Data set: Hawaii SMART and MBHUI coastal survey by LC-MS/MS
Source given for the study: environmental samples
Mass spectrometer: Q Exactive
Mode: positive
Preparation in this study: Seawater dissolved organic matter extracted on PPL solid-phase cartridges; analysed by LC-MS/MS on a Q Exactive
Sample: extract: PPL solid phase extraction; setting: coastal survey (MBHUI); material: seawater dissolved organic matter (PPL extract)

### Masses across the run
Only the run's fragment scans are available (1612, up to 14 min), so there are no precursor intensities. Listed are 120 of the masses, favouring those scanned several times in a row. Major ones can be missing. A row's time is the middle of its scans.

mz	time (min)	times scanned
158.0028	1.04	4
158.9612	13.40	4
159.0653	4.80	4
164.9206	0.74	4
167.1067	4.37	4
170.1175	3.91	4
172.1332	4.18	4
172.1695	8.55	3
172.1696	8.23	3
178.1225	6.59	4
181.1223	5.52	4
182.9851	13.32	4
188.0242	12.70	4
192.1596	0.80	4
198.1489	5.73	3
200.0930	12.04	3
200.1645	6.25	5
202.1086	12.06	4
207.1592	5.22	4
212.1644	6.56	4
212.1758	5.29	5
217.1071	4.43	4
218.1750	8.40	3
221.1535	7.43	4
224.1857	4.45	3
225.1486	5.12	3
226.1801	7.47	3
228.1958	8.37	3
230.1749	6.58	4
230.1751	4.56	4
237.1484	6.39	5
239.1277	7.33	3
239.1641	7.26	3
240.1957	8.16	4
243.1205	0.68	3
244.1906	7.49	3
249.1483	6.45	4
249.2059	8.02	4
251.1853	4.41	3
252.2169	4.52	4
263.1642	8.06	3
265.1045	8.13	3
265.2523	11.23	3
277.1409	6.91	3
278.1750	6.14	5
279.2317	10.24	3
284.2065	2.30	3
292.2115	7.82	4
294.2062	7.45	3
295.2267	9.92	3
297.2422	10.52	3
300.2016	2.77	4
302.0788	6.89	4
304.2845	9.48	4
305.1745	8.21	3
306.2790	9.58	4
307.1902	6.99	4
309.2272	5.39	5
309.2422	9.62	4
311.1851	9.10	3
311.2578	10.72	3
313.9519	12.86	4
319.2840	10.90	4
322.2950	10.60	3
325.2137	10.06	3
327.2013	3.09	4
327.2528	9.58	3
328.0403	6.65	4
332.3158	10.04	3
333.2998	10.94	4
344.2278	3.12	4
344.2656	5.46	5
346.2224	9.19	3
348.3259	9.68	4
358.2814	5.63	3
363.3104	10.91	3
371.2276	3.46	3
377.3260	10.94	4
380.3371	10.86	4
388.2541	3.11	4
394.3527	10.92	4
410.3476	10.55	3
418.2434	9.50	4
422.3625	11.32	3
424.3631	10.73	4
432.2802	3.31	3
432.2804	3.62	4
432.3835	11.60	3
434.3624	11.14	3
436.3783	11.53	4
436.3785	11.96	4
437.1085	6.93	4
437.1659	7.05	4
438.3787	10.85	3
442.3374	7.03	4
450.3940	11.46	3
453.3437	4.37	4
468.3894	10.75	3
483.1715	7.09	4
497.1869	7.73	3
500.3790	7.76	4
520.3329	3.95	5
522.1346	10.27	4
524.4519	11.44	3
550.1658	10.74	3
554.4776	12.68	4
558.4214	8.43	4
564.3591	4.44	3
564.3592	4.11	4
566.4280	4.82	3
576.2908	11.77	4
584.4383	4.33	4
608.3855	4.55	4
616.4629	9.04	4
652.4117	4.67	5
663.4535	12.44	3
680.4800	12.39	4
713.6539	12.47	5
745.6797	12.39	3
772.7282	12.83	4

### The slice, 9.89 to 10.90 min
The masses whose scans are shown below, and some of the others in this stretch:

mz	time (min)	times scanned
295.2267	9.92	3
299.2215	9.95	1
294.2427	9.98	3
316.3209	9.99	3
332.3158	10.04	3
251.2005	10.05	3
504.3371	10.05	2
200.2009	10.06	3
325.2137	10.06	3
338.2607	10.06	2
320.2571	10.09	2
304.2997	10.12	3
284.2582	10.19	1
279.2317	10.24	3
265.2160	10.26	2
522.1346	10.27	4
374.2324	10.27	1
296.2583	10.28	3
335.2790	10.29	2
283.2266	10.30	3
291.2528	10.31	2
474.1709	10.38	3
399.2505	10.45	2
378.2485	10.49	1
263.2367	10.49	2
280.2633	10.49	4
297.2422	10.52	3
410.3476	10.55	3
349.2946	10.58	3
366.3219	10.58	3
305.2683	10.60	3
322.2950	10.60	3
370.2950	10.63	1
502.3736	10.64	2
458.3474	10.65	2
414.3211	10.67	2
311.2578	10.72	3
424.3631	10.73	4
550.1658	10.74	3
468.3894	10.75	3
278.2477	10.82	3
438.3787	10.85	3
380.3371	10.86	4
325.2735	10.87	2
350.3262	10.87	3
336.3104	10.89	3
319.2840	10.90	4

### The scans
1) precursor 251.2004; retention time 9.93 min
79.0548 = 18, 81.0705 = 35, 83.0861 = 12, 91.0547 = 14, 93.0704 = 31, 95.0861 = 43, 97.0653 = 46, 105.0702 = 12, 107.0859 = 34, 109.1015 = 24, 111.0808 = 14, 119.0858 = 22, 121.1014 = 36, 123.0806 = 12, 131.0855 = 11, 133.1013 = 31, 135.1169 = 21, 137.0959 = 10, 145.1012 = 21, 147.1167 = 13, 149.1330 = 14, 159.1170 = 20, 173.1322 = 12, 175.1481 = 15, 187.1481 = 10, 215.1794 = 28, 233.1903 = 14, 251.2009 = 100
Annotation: Ion formula C16H27O2+; adduct and structure open.
Peak assignments:
  79.0548 C6H7+
  81.0705 C6H9+
  83.0861 C6H11+
  91.0547 C7H7+
  93.0704 C7H9+
  95.0861 C7H11+
  97.0653 C6H9O+
  105.0702 C8H9+
  107.0859 C8H11+
  109.1015 C8H13+
  111.0808 C7H11O+
  119.0858 C9H11+
  123.0806 C8H11O+
  131.0855 C10H11+
  133.1013 C10H13+
  135.1169 C10H15+
  137.0959 C9H13O+
  147.1167 C11H15+
  149.1330 C11H17+
  173.1322 C13H17+
  175.1481 C13H19+ (C3H8O2 lost)
  187.1481 C14H19+
  215.1794 C16H23+ (2 H2O lost)
  233.1903 C16H25O+ (H2O lost)
  251.2009 precursor

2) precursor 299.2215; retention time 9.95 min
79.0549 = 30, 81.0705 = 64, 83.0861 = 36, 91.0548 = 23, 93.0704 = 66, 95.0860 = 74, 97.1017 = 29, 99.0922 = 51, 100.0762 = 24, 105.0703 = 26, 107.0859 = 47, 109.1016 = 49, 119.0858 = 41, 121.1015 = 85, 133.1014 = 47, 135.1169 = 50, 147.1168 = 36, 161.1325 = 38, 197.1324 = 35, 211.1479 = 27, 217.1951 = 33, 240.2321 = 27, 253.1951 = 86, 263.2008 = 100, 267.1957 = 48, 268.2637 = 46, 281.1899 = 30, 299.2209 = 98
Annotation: Ion formula C17H31O4+; adduct and structure open.
Peak assignments:
  79.0549 C6H7+
  81.0705 C6H9+
  83.0861 C6H11+
  91.0548 C7H7+
  93.0704 C7H9+
  95.0860 C7H11+
  97.1017 C7H13+
  105.0703 C8H9+
  107.0859 C8H11+
  109.1016 C8H13+
  119.0858 C9H11+
  133.1014 C10H13+
  135.1169 C10H15+
  147.1168 C11H15+
  161.1325 C12H17+
  197.1324 C15H17+
  211.1479 C16H19+
  217.1951 C16H25+
  263.2008 C17H27O2+ (2 H2O lost)
  267.1957 C16H27O3+ (CH4O lost)
  299.2209 precursor

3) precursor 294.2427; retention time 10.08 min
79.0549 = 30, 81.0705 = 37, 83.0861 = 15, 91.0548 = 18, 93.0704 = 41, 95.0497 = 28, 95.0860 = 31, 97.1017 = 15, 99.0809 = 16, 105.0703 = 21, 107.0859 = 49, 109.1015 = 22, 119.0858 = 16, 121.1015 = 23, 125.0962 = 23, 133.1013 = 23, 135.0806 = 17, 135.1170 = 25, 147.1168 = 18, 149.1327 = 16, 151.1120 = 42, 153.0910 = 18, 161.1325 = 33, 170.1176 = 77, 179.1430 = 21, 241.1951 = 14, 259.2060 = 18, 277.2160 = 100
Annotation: Ion formula C18H32NO2+; adduct and structure open.
Peak assignments:
  79.0549 C6H7+
  81.0705 C6H9+
  83.0861 C6H11+
  91.0548 C7H7+
  93.0704 C7H9+
  95.0497 C6H7O+
  95.0860 C7H11+
  97.1017 C7H13+
  99.0809 C6H11O+
  105.0703 C8H9+
  107.0859 C8H11+
  109.1015 C8H13+
  119.0858 C9H11+
  125.0962 C8H13O+
  133.1013 C10H13+
  135.0806 C9H11O+
  135.1170 C10H15+
  147.1168 C11H15+
  149.1327 C11H17+
  151.1120 C10H15O+
  153.0910 C9H13O2+
  161.1325 C12H17+
  170.1176 C9H16NO2+
  179.1430 C12H19O+
  241.1951 C18H25+ (2 H2O + NH3 lost)
  259.2060 C18H27O+ (H2O + NH3 lost)
  277.2160 C18H29O2+ (NH3 lost)

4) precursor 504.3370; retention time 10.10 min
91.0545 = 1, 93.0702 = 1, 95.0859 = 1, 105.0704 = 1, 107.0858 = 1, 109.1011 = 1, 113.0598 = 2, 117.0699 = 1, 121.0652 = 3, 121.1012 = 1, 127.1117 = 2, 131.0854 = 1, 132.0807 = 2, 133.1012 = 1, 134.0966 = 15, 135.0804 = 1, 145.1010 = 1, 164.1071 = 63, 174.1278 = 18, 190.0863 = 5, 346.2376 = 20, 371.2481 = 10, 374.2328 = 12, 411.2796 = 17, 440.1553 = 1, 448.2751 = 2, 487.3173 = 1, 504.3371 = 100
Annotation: Small ions: 174.1278 C12H16N+, 134.0966 C9H12N+.

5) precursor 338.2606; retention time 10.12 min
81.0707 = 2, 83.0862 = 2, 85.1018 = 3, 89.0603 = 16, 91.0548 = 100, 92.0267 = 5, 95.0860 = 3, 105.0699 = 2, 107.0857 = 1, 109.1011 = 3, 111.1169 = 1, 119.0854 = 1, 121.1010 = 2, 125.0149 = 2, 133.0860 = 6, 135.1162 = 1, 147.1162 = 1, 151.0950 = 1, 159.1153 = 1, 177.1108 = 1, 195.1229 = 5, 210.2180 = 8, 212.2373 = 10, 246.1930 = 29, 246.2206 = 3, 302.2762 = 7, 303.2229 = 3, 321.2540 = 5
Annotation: Ion formula C21H37ClN+; adduct and structure open. Class: Benzene and substituted derivatives.
Peak assignments:
  91.0548 C7H7+
  92.0267 C3H7ClN+
  212.2373 C14H30N+

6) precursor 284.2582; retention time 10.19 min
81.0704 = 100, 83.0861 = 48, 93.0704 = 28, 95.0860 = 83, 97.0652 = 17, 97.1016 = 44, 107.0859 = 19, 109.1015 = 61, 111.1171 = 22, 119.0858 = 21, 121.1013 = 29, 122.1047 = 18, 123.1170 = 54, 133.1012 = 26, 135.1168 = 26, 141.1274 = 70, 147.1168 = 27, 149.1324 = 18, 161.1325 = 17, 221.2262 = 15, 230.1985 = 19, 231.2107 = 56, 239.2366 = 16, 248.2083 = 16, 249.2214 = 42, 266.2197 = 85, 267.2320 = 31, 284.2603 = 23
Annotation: Ion formula C17H34NO2+; adduct and structure open.
Peak assignments:
  81.0704 C6H9+
  83.0861 C6H11+
  93.0704 C7H9+
  95.0860 C7H11+
  97.0652 C6H9O+
  97.1016 C7H13+
  107.0859 C8H11+
  109.1015 C8H13+
  111.1171 C8H15+
  119.0858 C9H11+
  123.1170 C9H15+
  133.1012 C10H13+
  135.1168 C10H15+
  141.1274 C9H17O+
  147.1168 C11H15+
  149.1324 C11H17+
  221.2262 C16H29+ (CH5NO2 lost)
  231.2107 C17H27+ (2 H2O + NH3 lost)
  249.2214 C17H29O+ (H2O + NH3 lost)
  267.2320 C17H31O2+ (NH3 lost)
  284.2603 precursor

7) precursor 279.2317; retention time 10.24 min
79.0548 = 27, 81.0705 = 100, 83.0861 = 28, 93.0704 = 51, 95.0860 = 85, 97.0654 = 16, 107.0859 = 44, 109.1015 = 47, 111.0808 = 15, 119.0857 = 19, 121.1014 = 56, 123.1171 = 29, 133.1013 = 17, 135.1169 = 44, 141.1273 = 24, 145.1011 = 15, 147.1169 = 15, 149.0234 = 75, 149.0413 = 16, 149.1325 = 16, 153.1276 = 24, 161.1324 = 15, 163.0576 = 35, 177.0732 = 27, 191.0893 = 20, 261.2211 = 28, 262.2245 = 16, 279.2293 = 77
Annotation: Ion formula C18H31O2+; adduct and structure open. Class: Fatty Acyls.
Peak assignments:
  79.0548 C6H7+
  81.0705 C6H9+
  83.0861 C6H11+
  93.0704 C7H9+
  95.0860 C7H11+
  97.0654 C6H9O+
  107.0859 C8H11+
  109.1015 C8H13+
  111.0808 C7H11O+
  119.0857 C9H11+
  123.1171 C9H15+
  133.1013 C10H13+
  135.1169 C10H15+
  141.1273 C9H17O+
  145.1011 C11H13+
  147.1169 C11H15+
  149.1325 C11H17+
  153.1276 C10H17O+
  161.1324 C12H17+
  261.2211 C18H29O+ (H2O lost)

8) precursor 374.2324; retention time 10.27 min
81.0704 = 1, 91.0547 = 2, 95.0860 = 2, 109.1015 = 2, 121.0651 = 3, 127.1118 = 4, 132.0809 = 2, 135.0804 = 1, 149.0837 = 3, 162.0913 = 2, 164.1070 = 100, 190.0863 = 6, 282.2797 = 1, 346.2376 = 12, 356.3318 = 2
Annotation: Tentative composition C22H32NO4+.
Peak assignments:
  164.1070 C10H14NO+
  190.0863 C11H12NO2+
  346.2376 C21H32NO3+ (CO lost)

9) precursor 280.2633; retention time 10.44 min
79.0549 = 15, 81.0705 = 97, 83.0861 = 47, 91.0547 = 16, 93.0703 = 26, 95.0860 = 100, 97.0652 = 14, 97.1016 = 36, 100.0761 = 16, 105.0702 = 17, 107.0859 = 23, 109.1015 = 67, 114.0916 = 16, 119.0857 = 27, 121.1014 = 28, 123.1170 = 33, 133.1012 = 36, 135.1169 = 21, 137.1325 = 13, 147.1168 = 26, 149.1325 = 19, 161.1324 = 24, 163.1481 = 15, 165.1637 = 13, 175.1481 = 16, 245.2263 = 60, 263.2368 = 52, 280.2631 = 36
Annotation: Ion formula C18H34NO+; adduct and structure open. Class: Fatty Acyls.
Peak assignments:
  79.0549 C6H7+
  81.0705 C6H9+
  83.0861 C6H11+
  91.0547 C7H7+
  93.0703 C7H9+
  95.0860 C7H11+
  97.0652 C6H9O+
  97.1016 C7H13+
  100.0761 C5H10NO+
  105.0702 C8H9+
  107.0859 C8H11+
  109.1015 C8H13+
  114.0916 C6H12NO+
  119.0857 C9H11+
  123.1170 C9H15+
  133.1012 C10H13+
  135.1169 C10H15+
  137.1325 C10H17+
  147.1168 C11H15+
  149.1325 C11H17+
  163.1481 C12H19+
  165.1637 C12H21+
  245.2263 C18H29+ (H2O + NH3 lost)
  263.2368 C18H31O+ (NH3 lost)
  280.2631 precursor

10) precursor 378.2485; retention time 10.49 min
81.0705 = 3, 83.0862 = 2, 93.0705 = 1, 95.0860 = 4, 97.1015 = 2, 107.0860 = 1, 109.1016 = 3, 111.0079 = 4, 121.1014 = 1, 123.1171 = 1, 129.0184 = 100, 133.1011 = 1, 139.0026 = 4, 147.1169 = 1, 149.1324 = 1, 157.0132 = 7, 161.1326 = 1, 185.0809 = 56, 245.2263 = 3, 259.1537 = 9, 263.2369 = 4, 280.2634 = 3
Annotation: [M+NH4]+ of C18H32O7, probably Tributyl citrate, CCCCOC(=O)CC(O)(CC(=O)OCCCC)C(=O)OCCCC.
Possible structures for C18H32O7 [M+NH4]+ (probability):
  Tributyl citrate, CCCCOC(=O)CC(O)(CC(=O)OCCCC)C(=O)OCCCC (0.76)
  tris(2-methylpropyl) 2-hydroxypropane-1,2,3-tricarboxylate, CC(C)COC(=O)CC(O)(CC(=O)OCC(C)C)C(=O)OCC(C)C (0.04)
  none of these (0.20)
Peak assignments:
  95.0860 C7H11+
  111.0079 C5H3O3+
  129.0184 C5H5O4+
  157.0132 C6H5O5+
  185.0809 C9H13O4+

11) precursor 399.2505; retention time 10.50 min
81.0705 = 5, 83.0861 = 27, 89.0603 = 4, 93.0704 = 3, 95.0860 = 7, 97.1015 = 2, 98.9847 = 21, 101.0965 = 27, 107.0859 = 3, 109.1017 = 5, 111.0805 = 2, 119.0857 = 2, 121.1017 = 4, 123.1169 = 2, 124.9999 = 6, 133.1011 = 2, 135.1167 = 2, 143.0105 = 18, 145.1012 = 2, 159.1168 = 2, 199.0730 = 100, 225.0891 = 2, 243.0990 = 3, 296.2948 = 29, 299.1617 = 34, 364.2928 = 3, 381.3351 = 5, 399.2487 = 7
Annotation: C18H39O7P, [M+H]+: Tri(butoxyethyl)phosphate or an isomer (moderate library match). CCCCOCCOP(=O)(OCCOCCCC)OCCOCCCC.
Peak assignments:
  83.0861 C6H11+
  98.9847 H4O4P+
  101.0965 C6H13O+
  124.9999 C2H6O4P+
  143.0105 C2H8O5P+
  199.0730 C6H16O5P+
  225.0891 C8H18O5P+
  243.0990 C8H20O6P+
  299.1617 C12H28O6P+
  399.2487 precursor

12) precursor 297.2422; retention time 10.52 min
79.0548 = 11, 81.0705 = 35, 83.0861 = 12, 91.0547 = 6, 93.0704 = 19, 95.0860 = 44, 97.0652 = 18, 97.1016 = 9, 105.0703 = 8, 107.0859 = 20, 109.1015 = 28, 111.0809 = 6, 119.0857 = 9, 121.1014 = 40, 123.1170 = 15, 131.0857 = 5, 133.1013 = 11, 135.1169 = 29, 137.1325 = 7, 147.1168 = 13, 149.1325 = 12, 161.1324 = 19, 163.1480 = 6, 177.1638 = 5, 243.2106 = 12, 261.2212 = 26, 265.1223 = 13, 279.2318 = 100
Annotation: Ion formula C18H33O3+; adduct and structure open.
Peak assignments:
  79.0548 C6H7+
  81.0705 C6H9+
  83.0861 C6H11+
  91.0547 C7H7+
  93.0704 C7H9+
  95.0860 C7H11+
  97.0652 C6H9O+
  97.1016 C7H13+
  105.0703 C8H9+
  107.0859 C8H11+
  109.1015 C8H13+
  111.0809 C7H11O+
  119.0857 C9H11+
  123.1170 C9H15+
  131.0857 C10H11+
  133.1013 C10H13+
  135.1169 C10H15+
  137.1325 C10H17+
  147.1168 C11H15+
  149.1325 C11H17+
  161.1324 C12H17+
  163.1480 C12H19+
  177.1638 C13H21+
  243.2106 C18H27+ (3 H2O lost)
  261.2212 C18H29O+ (2 H2O lost)
  279.2318 C18H31O2+ (H2O lost)

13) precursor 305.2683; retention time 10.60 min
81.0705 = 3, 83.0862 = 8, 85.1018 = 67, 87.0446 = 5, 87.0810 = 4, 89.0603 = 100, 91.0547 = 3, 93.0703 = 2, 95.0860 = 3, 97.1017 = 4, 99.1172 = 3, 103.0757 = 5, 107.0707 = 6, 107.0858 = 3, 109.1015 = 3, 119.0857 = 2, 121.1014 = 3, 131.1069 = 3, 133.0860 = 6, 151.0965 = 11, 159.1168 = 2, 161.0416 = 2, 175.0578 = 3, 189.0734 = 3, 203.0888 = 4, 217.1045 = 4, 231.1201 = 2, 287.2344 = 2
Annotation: Likely formula C17H36O4 ([M+H]+, ion C17H37O4+).
Possible structures for C17H36O4 [M+H]+ (probability):
  CCCCCCCCCCOCCOCCOCC(C)O (in silico) (0.17)
  CCCCCCCCCCOCCOCCOCCCO (in silico) (0.03)
  none of these (0.80)
Peak assignments:
  83.0862 C6H11+
  85.1018 C6H13+
  87.0446 C4H7O2+
  87.0810 C5H11O+
  103.0757 C5H11O2+
  107.0707 C4H11O3+
  151.0965 C6H15O4+

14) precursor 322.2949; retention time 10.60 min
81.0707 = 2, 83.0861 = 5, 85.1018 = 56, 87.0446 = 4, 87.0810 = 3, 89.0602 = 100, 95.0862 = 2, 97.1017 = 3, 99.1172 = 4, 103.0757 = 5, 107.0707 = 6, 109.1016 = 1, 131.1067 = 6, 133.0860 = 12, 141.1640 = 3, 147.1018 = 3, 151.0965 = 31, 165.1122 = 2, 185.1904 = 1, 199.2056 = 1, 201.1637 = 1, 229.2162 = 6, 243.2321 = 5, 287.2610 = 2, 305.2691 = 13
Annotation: Comes out with scan 13, and together they fit one molecule, C17H36O4, as [M+H]+ there and [M+NH4]+ here. That would make the ion C17H40NO4+.
Possible structures for C17H36O4 [M+NH4]+ (probability):
  CCCCCCCCCCOCCOCCOCC(C)O (in silico) (0.16)
  none of these (0.84)
Peak assignments:
  83.0861 C6H11+
  85.1018 C6H13+
  87.0446 C4H7O2+
  103.0757 C5H11O2+
  107.0707 C4H11O3+
  131.1067 C7H15O2+
  151.0965 C6H15O4+
  229.2162 C14H29O2+
  243.2321 C15H31O2+
  305.2691 C17H37O4+ (NH3 lost)

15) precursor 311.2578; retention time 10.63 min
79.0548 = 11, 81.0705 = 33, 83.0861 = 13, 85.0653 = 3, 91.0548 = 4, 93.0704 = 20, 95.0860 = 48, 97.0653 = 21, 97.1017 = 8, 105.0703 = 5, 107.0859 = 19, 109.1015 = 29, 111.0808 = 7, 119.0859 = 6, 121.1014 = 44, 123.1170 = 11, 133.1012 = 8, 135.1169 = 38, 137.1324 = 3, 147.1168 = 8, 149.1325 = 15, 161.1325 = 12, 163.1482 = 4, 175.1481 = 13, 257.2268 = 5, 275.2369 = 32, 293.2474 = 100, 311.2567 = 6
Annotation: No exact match. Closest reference: FA 20:2 ([M+H]+ 309.2788), shifted by +1.9793 (+O -CH2). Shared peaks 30, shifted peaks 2. Likely C19H34O3, observed as [M+H]+. The formula is firmer than the structure.
Peak assignments:
  79.0548 C6H7+
  81.0705 C6H9+
  83.0861 C6H11+
  85.0653 C5H9O+
  91.0548 C7H7+
  93.0704 C7H9+
  95.0860 C7H11+
  97.0653 C6H9O+
  97.1017 C7H13+
  105.0703 C8H9+
  107.0859 C8H11+
  109.1015 C8H13+
  111.0808 C7H11O+
  119.0859 C9H11+
  123.1170 C9H15+
  133.1012 C10H13+
  135.1169 C10H15+
  137.1324 C10H17+
  147.1168 C11H15+
  149.1325 C11H17+
  161.1325 C12H17+
  163.1482 C12H19+
  275.2369 C19H31O+ (2 H2O lost)
  293.2474 C19H33O2+ (H2O lost)
  311.2567 precursor

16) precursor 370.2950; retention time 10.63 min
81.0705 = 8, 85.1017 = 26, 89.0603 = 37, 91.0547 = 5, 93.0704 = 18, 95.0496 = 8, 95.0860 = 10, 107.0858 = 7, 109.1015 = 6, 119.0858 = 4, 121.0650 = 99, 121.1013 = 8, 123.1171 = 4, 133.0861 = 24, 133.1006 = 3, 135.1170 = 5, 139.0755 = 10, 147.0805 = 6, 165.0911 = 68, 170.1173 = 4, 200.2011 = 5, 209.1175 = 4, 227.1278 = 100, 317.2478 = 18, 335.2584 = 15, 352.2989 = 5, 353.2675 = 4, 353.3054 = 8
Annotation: Likely formula C21H36O4 ([M+NH4]+, ion C21H40NO4+).
Possible structures for C21H36O4 [M+NH4]+ (probability):
  CCCCCCC(C)(C)c1ccc(OCCOCCOCCO)cc1 (0.29)
  none of these (0.71)
Peak assignments:
  81.0705 C6H9+
  85.1017 C6H13+
  91.0547 C7H7+
  93.0704 C7H9+
  95.0496 C6H7O+
  95.0860 C7H11+
  107.0858 C8H11+
  109.1015 C8H13+
  121.0650 C8H9O+
  135.1170 C10H15+
  139.0755 C8H11O2+
  147.0805 C10H11O+
  165.0911 C10H13O2+
  200.2011 C12H26NO+
  227.1278 C12H19O4+
  317.2478 C21H33O2+ (2 H2O + NH3 lost)
  335.2584 C21H35O3+ (H2O + NH3 lost)

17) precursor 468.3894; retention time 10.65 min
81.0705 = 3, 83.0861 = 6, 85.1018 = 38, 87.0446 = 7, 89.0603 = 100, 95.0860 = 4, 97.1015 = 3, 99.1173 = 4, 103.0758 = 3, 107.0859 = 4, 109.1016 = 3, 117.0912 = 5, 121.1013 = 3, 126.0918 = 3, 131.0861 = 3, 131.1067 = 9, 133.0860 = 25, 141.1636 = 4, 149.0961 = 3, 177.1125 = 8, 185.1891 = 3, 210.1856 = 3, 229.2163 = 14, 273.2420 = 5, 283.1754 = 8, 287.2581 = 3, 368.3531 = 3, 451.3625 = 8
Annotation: Likely formula C24H50O7 ([M+NH4]+, ion C24H54NO7+). Class: Organooxygen compounds.
Peak assignments:
  83.0861 C6H11+
  85.1018 C6H13+
  87.0446 C4H7O2+
  95.0860 C7H11+
  117.0912 C6H13O2+
  131.1067 C7H15O2+
  229.2163 C14H29O2+
  283.1754 C12H27O7+

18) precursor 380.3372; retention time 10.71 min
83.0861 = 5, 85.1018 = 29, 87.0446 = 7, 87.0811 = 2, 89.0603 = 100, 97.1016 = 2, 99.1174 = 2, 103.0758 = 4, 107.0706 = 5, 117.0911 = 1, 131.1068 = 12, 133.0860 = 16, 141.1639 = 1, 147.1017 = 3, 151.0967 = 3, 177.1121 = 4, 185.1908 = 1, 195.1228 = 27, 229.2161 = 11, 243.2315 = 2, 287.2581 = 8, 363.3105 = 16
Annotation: [M+NH4]+ of C20H42O5: 3,6,9,12-Tetraoxatetracosan-1-ol, CCCCCCCCCCCCOCCOCCOCCOCCO, or an isomer much like it. Class: Organooxygen compounds.
Possible structures for C20H42O5 [M+NH4]+ (probability):
  3,6,9,12-Tetraoxatetracosan-1-ol, CCCCCCCCCCCCOCCOCCOCCOCCO (0.33)
  CCCCCCCCCCOCCOCCOCC(C)OCC(C)O (in silico) (0.07)
  none of these (0.60)
Peak assignments:
  83.0861 C6H11+
  85.1018 C6H13+
  87.0446 C4H7O2+
  107.0706 C4H11O3+
  131.1068 C7H15O2+
  195.1228 C8H19O5+
  287.2581 C17H35O3+
  363.3105 C20H43O5+ (NH3 lost)

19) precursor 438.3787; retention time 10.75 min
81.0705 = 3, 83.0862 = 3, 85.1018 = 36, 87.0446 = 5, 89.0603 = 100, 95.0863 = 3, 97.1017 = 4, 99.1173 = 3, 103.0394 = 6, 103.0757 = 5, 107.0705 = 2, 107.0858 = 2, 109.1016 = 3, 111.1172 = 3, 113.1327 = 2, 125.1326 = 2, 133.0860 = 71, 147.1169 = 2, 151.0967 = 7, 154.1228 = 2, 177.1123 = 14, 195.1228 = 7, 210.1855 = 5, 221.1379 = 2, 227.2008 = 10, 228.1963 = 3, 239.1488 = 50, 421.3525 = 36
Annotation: Likely formula C23H48O6 ([M+NH4]+, ion C23H52NO6+). Class: Organooxygen compounds.
Peak assignments:
  85.1018 C6H13+
  87.0446 C4H7O2+
  103.0394 C4H7O3+
  103.0757 C5H11O2+
  151.0967 C6H15O4+
  195.1228 C8H19O5+
  210.1855 C13H24NO+
  227.2008 C14H27O2+
  239.1488 C10H23O6+
  421.3525 C23H49O6+ (NH3 lost)

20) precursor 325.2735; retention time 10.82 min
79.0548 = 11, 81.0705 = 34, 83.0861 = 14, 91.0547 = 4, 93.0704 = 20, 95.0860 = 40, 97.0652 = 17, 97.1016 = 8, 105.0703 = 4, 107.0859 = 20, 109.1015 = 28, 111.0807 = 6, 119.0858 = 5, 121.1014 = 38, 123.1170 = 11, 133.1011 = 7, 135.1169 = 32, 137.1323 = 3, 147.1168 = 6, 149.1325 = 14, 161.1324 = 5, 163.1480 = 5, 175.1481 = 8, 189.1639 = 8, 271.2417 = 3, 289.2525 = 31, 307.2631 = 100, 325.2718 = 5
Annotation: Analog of FA 20:2; mass difference +15.9949, +O. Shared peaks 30, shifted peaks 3. Ion C20H37O3+, neutral C20H36O3. Suggests an extra oxygen (hydroxylated or oxidized form). The scaffold is a hypothesis.
Peak assignments:
  79.0548 C6H7+
  81.0705 C6H9+
  83.0861 C6H11+
  91.0547 C7H7+
  93.0704 C7H9+
  95.0860 C7H11+
  97.0652 C6H9O+
  97.1016 C7H13+
  105.0703 C8H9+
  107.0859 C8H11+
  109.1015 C8H13+
  111.0807 C7H11O+
  119.0858 C9H11+
  123.1170 C9H15+
  133.1011 C10H13+
  135.1169 C10H15+
  137.1323 C10H17+
  147.1168 C11H15+
  149.1325 C11H17+
  161.1324 C12H17+
  163.1480 C12H19+
  175.1481 C13H19+
  289.2525 C20H33O+ (2 H2O lost)
  307.2631 C20H35O2+ (H2O lost)
  325.2718 precursor

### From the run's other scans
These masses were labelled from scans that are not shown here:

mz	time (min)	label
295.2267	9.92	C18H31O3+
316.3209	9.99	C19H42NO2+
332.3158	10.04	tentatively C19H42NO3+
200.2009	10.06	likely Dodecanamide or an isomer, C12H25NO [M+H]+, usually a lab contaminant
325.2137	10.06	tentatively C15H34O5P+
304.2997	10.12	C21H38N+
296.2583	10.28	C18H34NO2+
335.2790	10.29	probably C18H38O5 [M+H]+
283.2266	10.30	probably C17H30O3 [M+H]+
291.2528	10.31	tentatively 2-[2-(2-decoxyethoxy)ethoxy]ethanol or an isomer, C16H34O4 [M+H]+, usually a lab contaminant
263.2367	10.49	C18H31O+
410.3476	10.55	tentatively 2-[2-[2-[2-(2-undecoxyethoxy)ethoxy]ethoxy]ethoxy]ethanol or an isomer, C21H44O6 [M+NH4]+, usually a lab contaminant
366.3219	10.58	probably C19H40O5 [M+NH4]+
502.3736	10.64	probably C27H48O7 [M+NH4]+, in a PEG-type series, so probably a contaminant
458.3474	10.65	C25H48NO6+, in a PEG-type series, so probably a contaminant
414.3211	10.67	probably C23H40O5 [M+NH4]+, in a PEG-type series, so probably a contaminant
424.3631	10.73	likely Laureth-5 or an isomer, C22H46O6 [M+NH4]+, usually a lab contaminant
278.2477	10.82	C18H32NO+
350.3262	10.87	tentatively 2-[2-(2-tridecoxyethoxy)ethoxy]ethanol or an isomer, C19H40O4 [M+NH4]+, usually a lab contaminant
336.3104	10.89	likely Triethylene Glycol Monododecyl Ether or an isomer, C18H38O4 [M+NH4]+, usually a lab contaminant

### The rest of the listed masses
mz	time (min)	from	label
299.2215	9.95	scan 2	C17H31O4+
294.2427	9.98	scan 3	C18H32NO2+
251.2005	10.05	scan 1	C16H27O2+
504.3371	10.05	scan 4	not assigned
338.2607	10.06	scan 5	C21H37ClN+
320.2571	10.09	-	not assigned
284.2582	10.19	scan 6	C17H34NO2+
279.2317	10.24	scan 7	C18H31O2+
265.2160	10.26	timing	probably [M+H-H2O]+ of the molecule that gives 283.2266 (C17H30O3)
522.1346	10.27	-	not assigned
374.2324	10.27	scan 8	tentatively C22H32NO4+
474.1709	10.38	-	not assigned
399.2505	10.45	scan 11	tentatively Tri(butoxyethyl)phosphate or an isomer, C18H39O7P [M+H]+, usually a lab contaminant
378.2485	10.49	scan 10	likely Tributyl citrate, C18H32O7 [M+NH4]+, usually a lab contaminant
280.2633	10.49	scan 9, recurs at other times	C18H34NO+ (perhaps background, or a peak's tail)
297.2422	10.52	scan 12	C18H33O3+
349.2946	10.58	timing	probably [M+H]+ of the molecule that gives 366.3219 (C19H40O5)
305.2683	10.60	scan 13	probably C17H36O4 [M+H]+
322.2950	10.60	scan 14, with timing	probably [M+NH4]+ of the molecule that gives 305.2683 (C17H36O4)
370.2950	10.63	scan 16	probably C21H36O4 [M+NH4]+, in a PEG-type series, so probably a contaminant
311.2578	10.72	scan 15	probably C19H34O3 [M+H]+
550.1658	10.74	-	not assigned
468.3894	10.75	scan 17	probably C24H50O7 [M+NH4]+, in a PEG-type series, so probably a contaminant
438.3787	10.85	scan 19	probably C23H48O6 [M+NH4]+
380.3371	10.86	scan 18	3,6,9,12-Tetraoxatetracosan-1-ol or an isomer, C20H42O5 [M+NH4]+, usually a lab contaminant
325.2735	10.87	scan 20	C20H37O3+
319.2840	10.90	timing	probably [M+H]+ of the molecule that gives 336.3104 (likely Triethylene Glycol Monododecyl Ether or an isomer), usually a lab contaminant

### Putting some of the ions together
- At 10.30 min, 2 masses probably come from one molecule, C17H30O3: 283.2266 [M+H]+ and 265.2160 [M+H-H2O]+.
- At 10.58 min, 2 masses probably come from one molecule, C19H40O5: 366.3219 [M+NH4]+ and 349.2946 [M+H]+.
- At 10.60 min, 2 masses probably come from one molecule, C17H36O4: 305.2683 [M+H]+ and 322.2950 [M+NH4]+.
- At 10.89 min, 2 masses probably come from one molecule, likely Triethylene Glycol Monododecyl Ether or an isomer (C18H38O4), usually a lab contaminant: 336.3104 [M+NH4]+ and 319.2840 [M+H]+.